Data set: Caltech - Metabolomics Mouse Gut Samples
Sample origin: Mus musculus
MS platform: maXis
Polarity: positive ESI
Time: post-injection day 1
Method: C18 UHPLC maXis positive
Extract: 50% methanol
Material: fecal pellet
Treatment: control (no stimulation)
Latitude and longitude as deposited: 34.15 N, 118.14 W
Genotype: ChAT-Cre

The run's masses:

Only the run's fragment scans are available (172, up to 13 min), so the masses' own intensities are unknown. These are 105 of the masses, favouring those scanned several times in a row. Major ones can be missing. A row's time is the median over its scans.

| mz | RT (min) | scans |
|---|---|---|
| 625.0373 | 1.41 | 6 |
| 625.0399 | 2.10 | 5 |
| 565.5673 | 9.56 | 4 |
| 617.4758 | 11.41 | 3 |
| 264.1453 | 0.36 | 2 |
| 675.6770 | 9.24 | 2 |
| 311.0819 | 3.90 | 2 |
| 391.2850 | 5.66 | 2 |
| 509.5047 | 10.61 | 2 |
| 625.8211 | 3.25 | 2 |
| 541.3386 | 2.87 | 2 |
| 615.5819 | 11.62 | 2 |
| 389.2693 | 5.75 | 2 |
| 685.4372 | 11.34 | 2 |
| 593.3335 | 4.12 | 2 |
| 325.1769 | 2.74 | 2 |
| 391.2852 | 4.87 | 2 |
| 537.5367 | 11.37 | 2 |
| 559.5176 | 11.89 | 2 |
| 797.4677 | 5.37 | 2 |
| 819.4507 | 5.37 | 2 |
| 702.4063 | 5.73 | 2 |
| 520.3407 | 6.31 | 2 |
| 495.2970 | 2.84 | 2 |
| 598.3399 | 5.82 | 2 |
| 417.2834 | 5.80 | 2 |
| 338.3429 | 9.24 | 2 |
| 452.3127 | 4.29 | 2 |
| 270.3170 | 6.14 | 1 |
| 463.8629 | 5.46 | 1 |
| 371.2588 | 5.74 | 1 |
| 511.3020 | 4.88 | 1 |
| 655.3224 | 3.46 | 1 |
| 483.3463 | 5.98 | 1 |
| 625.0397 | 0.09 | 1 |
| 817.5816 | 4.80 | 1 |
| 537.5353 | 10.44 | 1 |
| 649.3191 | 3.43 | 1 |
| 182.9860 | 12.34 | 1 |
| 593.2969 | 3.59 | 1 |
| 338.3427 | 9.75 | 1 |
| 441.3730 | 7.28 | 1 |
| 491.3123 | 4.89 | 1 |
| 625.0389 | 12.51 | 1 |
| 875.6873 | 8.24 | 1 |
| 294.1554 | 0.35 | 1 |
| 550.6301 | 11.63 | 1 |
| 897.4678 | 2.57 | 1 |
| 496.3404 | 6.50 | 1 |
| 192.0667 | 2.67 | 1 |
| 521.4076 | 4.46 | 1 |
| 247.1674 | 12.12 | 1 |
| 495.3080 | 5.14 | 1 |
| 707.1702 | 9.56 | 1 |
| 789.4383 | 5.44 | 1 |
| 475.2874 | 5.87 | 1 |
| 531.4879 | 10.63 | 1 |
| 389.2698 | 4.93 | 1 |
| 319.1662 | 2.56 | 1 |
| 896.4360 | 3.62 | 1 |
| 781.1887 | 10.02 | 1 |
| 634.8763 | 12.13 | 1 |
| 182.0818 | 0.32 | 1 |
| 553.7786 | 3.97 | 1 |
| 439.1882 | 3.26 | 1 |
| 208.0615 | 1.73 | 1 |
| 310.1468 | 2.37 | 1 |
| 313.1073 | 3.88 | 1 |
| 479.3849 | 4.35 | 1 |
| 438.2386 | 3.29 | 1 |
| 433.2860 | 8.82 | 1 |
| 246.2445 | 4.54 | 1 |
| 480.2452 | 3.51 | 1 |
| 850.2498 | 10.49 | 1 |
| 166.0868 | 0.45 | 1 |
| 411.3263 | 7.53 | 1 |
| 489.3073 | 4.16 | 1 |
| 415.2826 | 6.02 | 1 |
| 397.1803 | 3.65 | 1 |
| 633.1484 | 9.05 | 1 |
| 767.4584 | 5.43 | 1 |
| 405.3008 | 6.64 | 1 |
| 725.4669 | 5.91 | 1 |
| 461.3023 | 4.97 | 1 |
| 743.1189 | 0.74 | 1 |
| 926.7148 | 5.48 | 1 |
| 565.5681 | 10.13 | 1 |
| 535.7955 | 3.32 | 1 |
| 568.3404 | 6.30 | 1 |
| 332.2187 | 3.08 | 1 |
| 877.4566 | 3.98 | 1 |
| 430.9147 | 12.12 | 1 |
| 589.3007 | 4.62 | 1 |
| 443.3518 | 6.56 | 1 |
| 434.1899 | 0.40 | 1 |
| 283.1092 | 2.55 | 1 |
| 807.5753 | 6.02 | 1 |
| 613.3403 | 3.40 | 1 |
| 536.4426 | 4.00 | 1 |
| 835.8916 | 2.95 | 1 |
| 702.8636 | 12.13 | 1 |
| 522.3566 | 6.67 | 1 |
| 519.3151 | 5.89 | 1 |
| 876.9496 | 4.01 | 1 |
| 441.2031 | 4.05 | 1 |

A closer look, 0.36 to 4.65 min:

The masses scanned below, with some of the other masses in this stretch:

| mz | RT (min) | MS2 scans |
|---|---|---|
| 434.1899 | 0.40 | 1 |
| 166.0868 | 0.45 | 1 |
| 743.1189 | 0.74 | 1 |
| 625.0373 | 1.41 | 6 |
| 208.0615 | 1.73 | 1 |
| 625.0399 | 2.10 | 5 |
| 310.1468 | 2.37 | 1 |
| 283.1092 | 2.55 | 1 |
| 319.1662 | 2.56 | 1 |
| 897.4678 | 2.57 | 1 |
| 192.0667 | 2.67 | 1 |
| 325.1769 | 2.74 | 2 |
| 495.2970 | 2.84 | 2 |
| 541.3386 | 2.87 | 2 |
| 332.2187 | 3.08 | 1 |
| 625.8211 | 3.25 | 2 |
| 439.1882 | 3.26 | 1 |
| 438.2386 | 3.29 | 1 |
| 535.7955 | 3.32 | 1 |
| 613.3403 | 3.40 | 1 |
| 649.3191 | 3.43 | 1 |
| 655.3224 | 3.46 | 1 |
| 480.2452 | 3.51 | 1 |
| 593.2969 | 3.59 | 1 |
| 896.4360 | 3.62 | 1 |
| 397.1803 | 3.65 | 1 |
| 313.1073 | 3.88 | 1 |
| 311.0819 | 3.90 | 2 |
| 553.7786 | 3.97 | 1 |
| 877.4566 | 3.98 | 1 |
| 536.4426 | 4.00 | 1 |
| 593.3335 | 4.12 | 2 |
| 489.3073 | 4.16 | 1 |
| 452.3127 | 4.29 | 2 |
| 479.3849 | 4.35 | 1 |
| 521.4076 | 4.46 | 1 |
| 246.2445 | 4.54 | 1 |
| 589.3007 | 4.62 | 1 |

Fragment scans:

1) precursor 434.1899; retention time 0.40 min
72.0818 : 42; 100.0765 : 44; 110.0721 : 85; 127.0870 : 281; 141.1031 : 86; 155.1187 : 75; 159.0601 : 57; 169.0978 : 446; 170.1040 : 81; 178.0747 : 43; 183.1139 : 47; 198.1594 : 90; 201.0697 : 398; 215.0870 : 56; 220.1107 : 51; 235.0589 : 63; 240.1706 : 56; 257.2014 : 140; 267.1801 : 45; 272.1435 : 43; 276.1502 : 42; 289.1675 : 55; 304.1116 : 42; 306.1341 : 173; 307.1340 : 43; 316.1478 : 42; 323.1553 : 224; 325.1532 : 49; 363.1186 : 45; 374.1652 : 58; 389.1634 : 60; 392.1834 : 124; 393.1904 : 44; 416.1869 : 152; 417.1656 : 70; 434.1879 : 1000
Ion C17H32N5O4S2+, likely [M+H]+ of C17H31N5O4S2; structure open. This scan alone may not settle the call.
Fragment ions:
- 434.1879: precursor
- 417.1656: C17H29N4O4S2+ loss of NH3
- 363.1186: C13H23N4O4S2+ loss of C4H9N
- 323.1553: C15H23N4O2S+
- 316.1478: C9H26N5O3S2+ loss of C8H6O
- 276.1502: C10H22N5O2S+ loss of C7H10O2S
- 272.1435: C12H22N3O2S+ loss of C5H10N2O2S
- 240.1706: C12H22N3O2+ loss of C5H10N2O2S2
- 220.1107: C13H16O3+•
- 183.1139: C9H15N2O2+
- 169.0978: C8H13N2O2+
- 159.0601: C6H11N2OS+
- 155.1187: C8H15N2O+
- 141.1031: C7H13N2O+
- 127.0870: C6H11N2O+
- 110.0721: C5H8N3+
- 100.0765: C5H10NO+
- 72.0818: C4H10N+

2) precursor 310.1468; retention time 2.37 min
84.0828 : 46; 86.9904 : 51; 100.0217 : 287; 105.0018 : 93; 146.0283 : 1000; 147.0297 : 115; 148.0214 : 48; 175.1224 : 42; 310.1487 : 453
Ion C16H24NO3S+, likely [M+H]+ of C16H23NO3S; structure open. This scan alone may not settle the call.
Chance of each structure for C16H23NO3S [M+H]+:
- CCC(C)(C)c1ccc(OCC2NC(C(=O)O)CS2)cc1, p=13%
- Cc1ccc(C(C)(C)C)c(OCC2NC(C(=O)O)CS2)c1, p=3%
- something else, p=84%
Fragment ions:
- 310.1487: precursor
- 148.0214: C8H6NS+ loss of C8H18O3
- 146.0283: C5H8NO2S+ loss of C11H16O
- 105.0018: C3H5O2S+
- 100.0217: C4H6NS+
- 86.9904: C3H3OS+

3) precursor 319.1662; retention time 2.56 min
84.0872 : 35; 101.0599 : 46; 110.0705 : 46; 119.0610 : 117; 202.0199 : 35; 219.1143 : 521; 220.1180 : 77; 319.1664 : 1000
Formula candidates: C17H23N2O4+, score 0.44. Small ions: 119.0610 C7H7N2+.

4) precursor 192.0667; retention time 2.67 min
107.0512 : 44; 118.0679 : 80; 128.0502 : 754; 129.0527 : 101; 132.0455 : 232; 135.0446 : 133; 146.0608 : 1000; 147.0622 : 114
[M+H]+ of C10H9NO3, probably (2-oxo-2,3-dihydro-1H-indol-3-yl)acetic acid, O=C(O)CC1C(O)=Nc2ccccc21. Class: Indoles and derivatives.
Chance of each structure for C10H9NO3 [M+H]+:
- (2-oxo-2,3-dihydro-1H-indol-3-yl)acetic acid, O=C(O)CC1C(O)=Nc2ccccc21, p=88%
- something else, p=12%
Fragment ions:
- 146.0608: C9H8NO+ loss of CH2O2
- 135.0446: C8H7O2+ loss of C2H3NO
- 132.0455: C8H6NO+ (*C1C(O)=Nc2ccccc21)
- 128.0502: C9H6N+ loss of CH2O2 + H2O

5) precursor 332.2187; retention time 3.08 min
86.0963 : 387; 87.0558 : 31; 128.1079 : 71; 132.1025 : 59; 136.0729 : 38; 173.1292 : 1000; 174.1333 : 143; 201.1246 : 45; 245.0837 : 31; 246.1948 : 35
Ion C15H30N3O5+, likely [M+H]+ of C15H29N3O5; structure open. Class: Carboxylic acids and derivatives.
Chance of each structure for C15H29N3O5 [M+H]+:
- Ser-Ile-Ile, CCC(C)C(NC(=O)C(NC(=O)C(N)CO)C(C)CC)C(=O)O, p=16%
- Ser-Ile-Leu, CCC(C)C(NC(=O)C(N)CO)C(=O)NC(CC(C)C)C(=O)O, p=10%
- Ser-Leu-Leu, CC(C)CC(NC(=O)C(CC(C)C)NC(=O)C(N)CO)C(=O)O, p=4%
- Ser-Leu-Ile, CCC(C)C(NC(=O)C(CC(C)C)NC(=O)C(N)CO)C(=O)O, p=4%
- something else, p=66%
Fragment ions:
- 201.1246: C9H17N2O3+ loss of C6H13NO2
- 173.1292: C8H17N2O2+ loss of C7H13NO3
- 132.1025: C6H14NO2+
- 128.1079: C7H14NO+
- 86.0963: C5H12N+

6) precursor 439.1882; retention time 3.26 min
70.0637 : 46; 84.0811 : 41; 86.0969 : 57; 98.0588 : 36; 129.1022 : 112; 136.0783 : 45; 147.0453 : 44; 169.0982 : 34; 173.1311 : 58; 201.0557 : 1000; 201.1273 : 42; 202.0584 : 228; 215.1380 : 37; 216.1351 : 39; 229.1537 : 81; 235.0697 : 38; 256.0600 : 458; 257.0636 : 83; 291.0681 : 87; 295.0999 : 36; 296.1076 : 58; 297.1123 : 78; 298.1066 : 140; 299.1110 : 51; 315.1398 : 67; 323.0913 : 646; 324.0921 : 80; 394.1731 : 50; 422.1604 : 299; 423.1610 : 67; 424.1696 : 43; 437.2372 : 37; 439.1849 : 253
Ion C24H27N2O6+, likely [M+H]+ of C24H26N2O6; structure open.
Fragment ions:
- 439.1849: precursor
- 422.1604: C24H24NO6+ loss of NH3
- 323.0913: C19H15O5+ loss of C5H12N2O
- 315.1398: C22H19O2+ loss of C2H8N2O4
- 297.1123: C18H17O4+ loss of C6H10N2O2
- 296.1076: C21H14NO+
- 256.0600: C14H10NO4+ loss of C10H17NO2
- 201.1273: C14H17O+
- 201.0557: C12H9O3+
- 147.0453: C9H7O2+
- 129.1022: C6H13N2O+
- 86.0969: C5H12N+
- 84.0811: C5H10N+

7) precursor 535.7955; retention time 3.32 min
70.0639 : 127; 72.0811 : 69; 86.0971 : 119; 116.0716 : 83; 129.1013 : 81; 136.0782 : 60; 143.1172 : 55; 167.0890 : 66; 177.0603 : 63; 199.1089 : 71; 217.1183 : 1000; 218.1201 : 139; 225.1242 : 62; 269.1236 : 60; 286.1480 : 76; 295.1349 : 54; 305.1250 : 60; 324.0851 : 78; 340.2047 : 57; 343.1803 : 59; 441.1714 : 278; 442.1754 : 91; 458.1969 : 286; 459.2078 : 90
Small ions: 116.0716 C5H10NO2+, 86.0971 C5H12N+, 72.0811 C4H10N+.

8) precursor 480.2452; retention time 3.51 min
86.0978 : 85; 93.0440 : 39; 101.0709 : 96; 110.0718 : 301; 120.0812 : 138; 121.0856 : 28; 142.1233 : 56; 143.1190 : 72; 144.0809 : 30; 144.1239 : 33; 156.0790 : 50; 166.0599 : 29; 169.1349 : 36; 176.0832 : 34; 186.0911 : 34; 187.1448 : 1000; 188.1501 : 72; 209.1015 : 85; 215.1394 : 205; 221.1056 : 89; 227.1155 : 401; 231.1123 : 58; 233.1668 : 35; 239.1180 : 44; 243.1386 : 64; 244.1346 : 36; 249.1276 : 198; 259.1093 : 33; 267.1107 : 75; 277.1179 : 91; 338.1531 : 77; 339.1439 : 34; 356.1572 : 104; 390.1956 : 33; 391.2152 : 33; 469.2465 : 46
Small ions: 143.1190 C7H15N2O+, 142.1233 C8H16NO+, 120.0812 C8H10N+, 101.0709 C4H9N2O+.

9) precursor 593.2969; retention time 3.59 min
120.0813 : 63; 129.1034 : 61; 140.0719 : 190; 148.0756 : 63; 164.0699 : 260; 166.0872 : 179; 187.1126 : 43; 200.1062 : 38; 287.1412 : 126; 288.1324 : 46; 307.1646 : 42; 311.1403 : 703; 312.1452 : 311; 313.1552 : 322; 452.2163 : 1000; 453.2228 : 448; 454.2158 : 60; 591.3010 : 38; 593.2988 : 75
Ion C32H41N4O7+, likely [M+H]+ of C32H40N4O7; structure open. Class: Tetrapyrroles and derivatives.
Fragment ions:
- 593.2988: precursor
- 313.1552: C18H21N2O3+
- 311.1403: C18H19N2O3+
- 287.1412: C16H19N2O3+
- 187.1126: C13H15O+
- 166.0872: C9H12NO2+
- 164.0699: C7H8N4O+•
- 148.0756: C9H10NO+
- 140.0719: C7H10NO2+
- 129.1034: C6H13N2O+
- 120.0813: C8H10N+

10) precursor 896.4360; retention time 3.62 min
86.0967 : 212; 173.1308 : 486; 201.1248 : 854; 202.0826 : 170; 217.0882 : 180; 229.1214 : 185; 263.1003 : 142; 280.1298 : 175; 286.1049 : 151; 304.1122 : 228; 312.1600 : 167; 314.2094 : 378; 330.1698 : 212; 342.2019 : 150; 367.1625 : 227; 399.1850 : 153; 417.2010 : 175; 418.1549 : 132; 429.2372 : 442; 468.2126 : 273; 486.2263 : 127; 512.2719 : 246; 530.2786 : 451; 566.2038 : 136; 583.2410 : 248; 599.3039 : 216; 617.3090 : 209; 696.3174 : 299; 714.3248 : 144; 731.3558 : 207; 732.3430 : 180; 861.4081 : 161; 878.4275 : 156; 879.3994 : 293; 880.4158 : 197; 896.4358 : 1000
Precursor loses H2O to 878.4275. Small ions: 86.0967 C5H12N+. Often a marker: 86.0967 (leucine or isoleucine immonium); isomers are possible.

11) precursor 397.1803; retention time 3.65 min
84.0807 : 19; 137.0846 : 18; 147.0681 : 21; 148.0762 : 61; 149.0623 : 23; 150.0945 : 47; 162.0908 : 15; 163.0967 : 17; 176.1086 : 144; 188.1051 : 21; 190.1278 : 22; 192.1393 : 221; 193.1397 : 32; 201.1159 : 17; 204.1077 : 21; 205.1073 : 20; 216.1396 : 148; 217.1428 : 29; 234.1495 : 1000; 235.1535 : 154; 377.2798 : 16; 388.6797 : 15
Tentative composition C19H29N2O5S+.
Fragment ions:
- 234.1495: C14H20NO2+ loss of C5H9NO3S
- 216.1396: C14H18NO+ loss of C5H11NO4S
- 192.1393: C12H18NO+
- 176.1086: C11H14NO+
- 150.0945: C6H16NOS+
- 148.0762: C9H10NO+

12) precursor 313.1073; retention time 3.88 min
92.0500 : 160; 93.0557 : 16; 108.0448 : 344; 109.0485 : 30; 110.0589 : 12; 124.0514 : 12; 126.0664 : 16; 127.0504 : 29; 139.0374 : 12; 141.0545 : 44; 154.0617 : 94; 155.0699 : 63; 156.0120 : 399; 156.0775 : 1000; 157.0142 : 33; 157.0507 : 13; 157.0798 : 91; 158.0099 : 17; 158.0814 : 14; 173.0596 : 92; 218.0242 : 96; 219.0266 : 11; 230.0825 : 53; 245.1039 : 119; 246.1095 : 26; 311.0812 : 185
Tentative composition C18H17O5+. This scan alone may not settle the call. Some main peaks are unassigned, so the spectrum may be mixed.

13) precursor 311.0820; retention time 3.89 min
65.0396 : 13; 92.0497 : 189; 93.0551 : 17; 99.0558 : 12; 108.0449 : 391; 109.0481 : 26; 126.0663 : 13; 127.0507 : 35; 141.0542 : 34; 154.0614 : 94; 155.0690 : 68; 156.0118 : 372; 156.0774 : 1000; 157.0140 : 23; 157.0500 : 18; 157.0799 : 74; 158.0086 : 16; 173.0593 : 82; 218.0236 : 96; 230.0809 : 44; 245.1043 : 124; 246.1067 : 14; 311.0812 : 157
[M+H]+ of C12H14N4O4S, probably Sulfadimethoxine, COc1cc(NS(=O)(=O)c2ccc(N)cc2)nc(OC)n1.
Chance of each structure for C12H14N4O4S [M+H]+:
- Sulfadimethoxine, COc1cc(NS(=O)(=O)c2ccc(N)cc2)nc(OC)n1, p=79%
- sulphamoprine, COc1cc(OC)nc(NS(=O)(=O)c2ccc(N)cc2)n1, p=9%
- Sulfadoxine, COc1ncnc(NS(=O)(=O)c2ccc(N)cc2)c1OC, p=5%
- something else, p=7%
Fragment ions:
- 311.0812: precursor
- 245.1043: C12H13N4O2+ loss of H2O2S
- 218.0236: C6H8N3O4S+ (*S(=O)(=O)Nc1cc(OC)nc(OC)n1)
- 156.0774: C6H10N3O2+ (*Nc1cc(OC)nc(OC)n1)
- 156.0118: C6H6NO2S+ (*S(=O)(=O)c1ccc(N)cc1)
- 154.0614: C6H8N3O2+ (*Nc1cc(OC)nc(OC)n1)
- 108.0449: C6H6NO+
- 92.0497: C6H6N+ (*c1ccc(N)cc1)

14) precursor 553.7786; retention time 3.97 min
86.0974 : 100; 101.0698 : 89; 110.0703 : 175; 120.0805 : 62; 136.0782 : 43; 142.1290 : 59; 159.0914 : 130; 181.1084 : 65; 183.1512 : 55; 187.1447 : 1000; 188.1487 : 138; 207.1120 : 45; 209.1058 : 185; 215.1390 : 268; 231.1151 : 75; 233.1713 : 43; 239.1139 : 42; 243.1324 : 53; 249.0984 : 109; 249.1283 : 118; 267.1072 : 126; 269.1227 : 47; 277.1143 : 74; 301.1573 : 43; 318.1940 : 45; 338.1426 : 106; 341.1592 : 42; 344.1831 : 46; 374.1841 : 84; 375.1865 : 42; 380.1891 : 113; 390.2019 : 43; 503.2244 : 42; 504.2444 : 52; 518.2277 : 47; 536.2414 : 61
Small ions: 159.0914 C10H11N2+, 120.0805 C8H10N+, 86.0974 C5H12N+.

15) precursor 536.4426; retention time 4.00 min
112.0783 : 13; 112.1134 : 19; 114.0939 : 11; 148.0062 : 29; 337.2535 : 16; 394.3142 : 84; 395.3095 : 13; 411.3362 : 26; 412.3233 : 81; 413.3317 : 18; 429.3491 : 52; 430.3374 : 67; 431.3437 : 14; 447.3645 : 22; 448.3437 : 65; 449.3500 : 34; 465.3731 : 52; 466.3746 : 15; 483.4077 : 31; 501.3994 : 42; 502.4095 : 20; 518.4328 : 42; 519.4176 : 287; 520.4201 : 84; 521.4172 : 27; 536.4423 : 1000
Ion C31H58N3O4+, likely [M+H]+ of C31H57N3O4; structure open.

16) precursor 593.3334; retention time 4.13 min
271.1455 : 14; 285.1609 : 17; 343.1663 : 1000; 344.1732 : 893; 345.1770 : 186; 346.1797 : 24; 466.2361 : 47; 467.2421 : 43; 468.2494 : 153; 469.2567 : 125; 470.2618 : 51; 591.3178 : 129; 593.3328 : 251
Ion C33H45N4O6+, likely [M+H]+ of C33H44N4O6; structure open. Class: Tetrapyrroles and derivatives.
Chance of each structure for C33H44N4O6 [M+H]+:
- CCC1=C(C)C(=O)NC1CC1=NC(=Cc2[nH]c(CC3NC(=O)C(CC)C3C)c(C)c2CCC(=O)O)C(CCC(=O)O)=C1C (in silico), p=12%
- CCC=C(C)C(Cc1[nH]c(C=C2N=C(CC3NC(=O)C(C)=C3CC)C(C)=C2CCC(=O)O)c(CCC(=O)O)c1C)NC=O, p=4%
- something else, p=84%
Fragment ions:
- 593.3328: precursor
- 469.2567: C26H35N3O5+•
- 468.2494: C26H34N3O5+ loss of C7H11NO
- 466.2361: C26H32N3O5+ loss of C7H13NO
- 344.1732: C19H24N2O4+•
- 343.1663: C19H23N2O4+

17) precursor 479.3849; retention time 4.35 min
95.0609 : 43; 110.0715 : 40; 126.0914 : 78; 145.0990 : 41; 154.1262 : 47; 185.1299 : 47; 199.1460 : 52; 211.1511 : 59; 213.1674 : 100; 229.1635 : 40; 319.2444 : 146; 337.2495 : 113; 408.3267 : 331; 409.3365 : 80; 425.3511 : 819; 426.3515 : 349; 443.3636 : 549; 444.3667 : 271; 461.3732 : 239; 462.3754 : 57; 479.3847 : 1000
[M+H]+ of C28H50N2O4; probably Putrescine-CA, CC(CCC(=O)NCCCCN)C1CCC2C3C(O)CC4CC(O)CCC4(C)C3CC(O)C12C or a near isomer.
Chance of each structure for C28H50N2O4 [M+H]+:
- Putrescine-CA, CC(CCC(=O)NCCCCN)C1CCC2C3C(O)CC4CC(O)CCC4(C)C3CC(O)C12C, p=48%
- CC(CCC(=O)NCCCCN)C1CCC2C3C(O)C(O)C4CC(O)CCC4(C)C3CCC12C (in silico), p=3%
- something else, p=49%
Fragment ions:
- 479.3847: precursor
- 461.3732: C28H49N2O3+ loss of H2O
- 443.3636: C28H47N2O2+ loss of 2 H2O
- 408.3267: C28H42NO+
- 337.2495: C19H33N2O3+ loss of C9H18O
- 185.1299: C9H17N2O2+
- 126.0914: C7H12NO+
- 95.0609: C5H7N2+

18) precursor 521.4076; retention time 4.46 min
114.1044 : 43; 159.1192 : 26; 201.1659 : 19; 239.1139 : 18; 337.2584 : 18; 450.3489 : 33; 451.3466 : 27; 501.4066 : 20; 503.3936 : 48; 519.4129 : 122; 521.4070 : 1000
Tentative composition C29H53N4O4+.

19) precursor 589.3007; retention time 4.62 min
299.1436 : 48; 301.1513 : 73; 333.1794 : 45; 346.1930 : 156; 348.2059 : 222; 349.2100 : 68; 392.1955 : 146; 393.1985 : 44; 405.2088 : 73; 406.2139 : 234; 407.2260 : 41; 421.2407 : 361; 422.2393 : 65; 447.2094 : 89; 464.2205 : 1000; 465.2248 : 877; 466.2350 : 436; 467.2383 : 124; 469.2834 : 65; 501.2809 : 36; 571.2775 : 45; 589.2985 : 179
Ion C33H41N4O6+, likely [M+H]+ of C33H40N4O6; structure open. Class: Tetrapyrroles and derivatives.
Chance of each structure for C33H40N4O6 [M+H]+:
- CC=C1C(=CC2=NC(=Cc3[nH]c(CC4NC(=O)C(CC)=C4C)c(C)c3CCC(=O)O)C(CCC(=O)O)=C2C)NC(=O)C1C (in silico), p=13%
- something else, p=87%
Fragment ions:
- 589.2985: precursor
- 469.2834: C26H37N4O4+ loss of C7H4O2
- 466.2350: C26H32N3O5+ loss of C7H9NO
- 464.2205: C26H30N3O5+ loss of C7H11NO
- 447.2094: C30H27N2O2+
- 406.2139: C24H28N3O3+ loss of C9H13NO3
- 405.2088: C26H29O4+ loss of C7H12N4O2
- 392.1955: C20H28N2O6+•
- 348.2059: C19H28N2O4+•
- 346.1930: C22H24N3O+
- 333.1794: C13H25N4O6+
- 301.1513: C12H21N4O5+
- 299.1436: C22H19O+

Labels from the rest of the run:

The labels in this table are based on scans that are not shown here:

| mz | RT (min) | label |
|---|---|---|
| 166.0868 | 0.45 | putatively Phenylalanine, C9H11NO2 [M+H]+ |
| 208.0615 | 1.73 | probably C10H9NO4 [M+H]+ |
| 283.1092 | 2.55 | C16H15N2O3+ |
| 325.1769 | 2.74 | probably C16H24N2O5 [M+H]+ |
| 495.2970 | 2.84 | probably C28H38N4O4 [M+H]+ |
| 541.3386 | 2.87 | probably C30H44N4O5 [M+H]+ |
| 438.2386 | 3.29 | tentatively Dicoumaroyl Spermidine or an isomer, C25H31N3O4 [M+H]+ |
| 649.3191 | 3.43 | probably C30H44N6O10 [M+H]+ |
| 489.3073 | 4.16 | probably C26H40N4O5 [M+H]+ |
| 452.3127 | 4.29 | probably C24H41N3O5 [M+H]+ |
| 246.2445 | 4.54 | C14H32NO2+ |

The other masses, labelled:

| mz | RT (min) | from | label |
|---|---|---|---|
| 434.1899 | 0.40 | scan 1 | probably C17H31N5O4S2 [M+H]+ |
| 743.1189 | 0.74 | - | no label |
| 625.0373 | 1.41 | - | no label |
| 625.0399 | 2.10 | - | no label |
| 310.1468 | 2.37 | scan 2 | probably C16H23NO3S [M+H]+ |
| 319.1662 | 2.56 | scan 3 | no label |
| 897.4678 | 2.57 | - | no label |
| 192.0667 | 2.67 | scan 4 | likely (2-oxo-2,3-dihydro-1H-indol-3-yl)acetic acid, C10H9NO3 [M+H]+ |
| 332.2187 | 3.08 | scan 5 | probably C15H29N3O5 [M+H]+ |
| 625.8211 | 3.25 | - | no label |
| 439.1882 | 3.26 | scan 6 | probably C24H26N2O6 [M+H]+ |
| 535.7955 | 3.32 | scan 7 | no label |
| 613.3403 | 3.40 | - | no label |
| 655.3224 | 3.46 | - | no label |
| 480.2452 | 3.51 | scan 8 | no label |
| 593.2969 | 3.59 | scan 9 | probably C32H40N4O7 [M+H]+ |
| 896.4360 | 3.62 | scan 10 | no label |
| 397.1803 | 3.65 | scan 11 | tentatively C19H29N2O5S+ |
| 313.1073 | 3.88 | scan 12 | tentatively C18H17O5+ (the spectrum may be mixed) |
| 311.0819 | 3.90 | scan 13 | likely Sulfadimethoxine, C12H14N4O4S [M+H]+, often an added standard |
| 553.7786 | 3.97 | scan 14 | no label |
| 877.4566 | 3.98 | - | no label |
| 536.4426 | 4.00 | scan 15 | probably C31H57N3O4 [M+H]+ |
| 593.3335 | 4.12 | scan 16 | probably C33H44N4O6 [M+H]+ |
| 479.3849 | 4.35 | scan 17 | likely Putrescine-CA or an isomer, C28H50N2O4 [M+H]+ |
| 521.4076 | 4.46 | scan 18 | tentatively C29H53N4O4+ |
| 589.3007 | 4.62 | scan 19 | probably C33H40N4O6 [M+H]+ |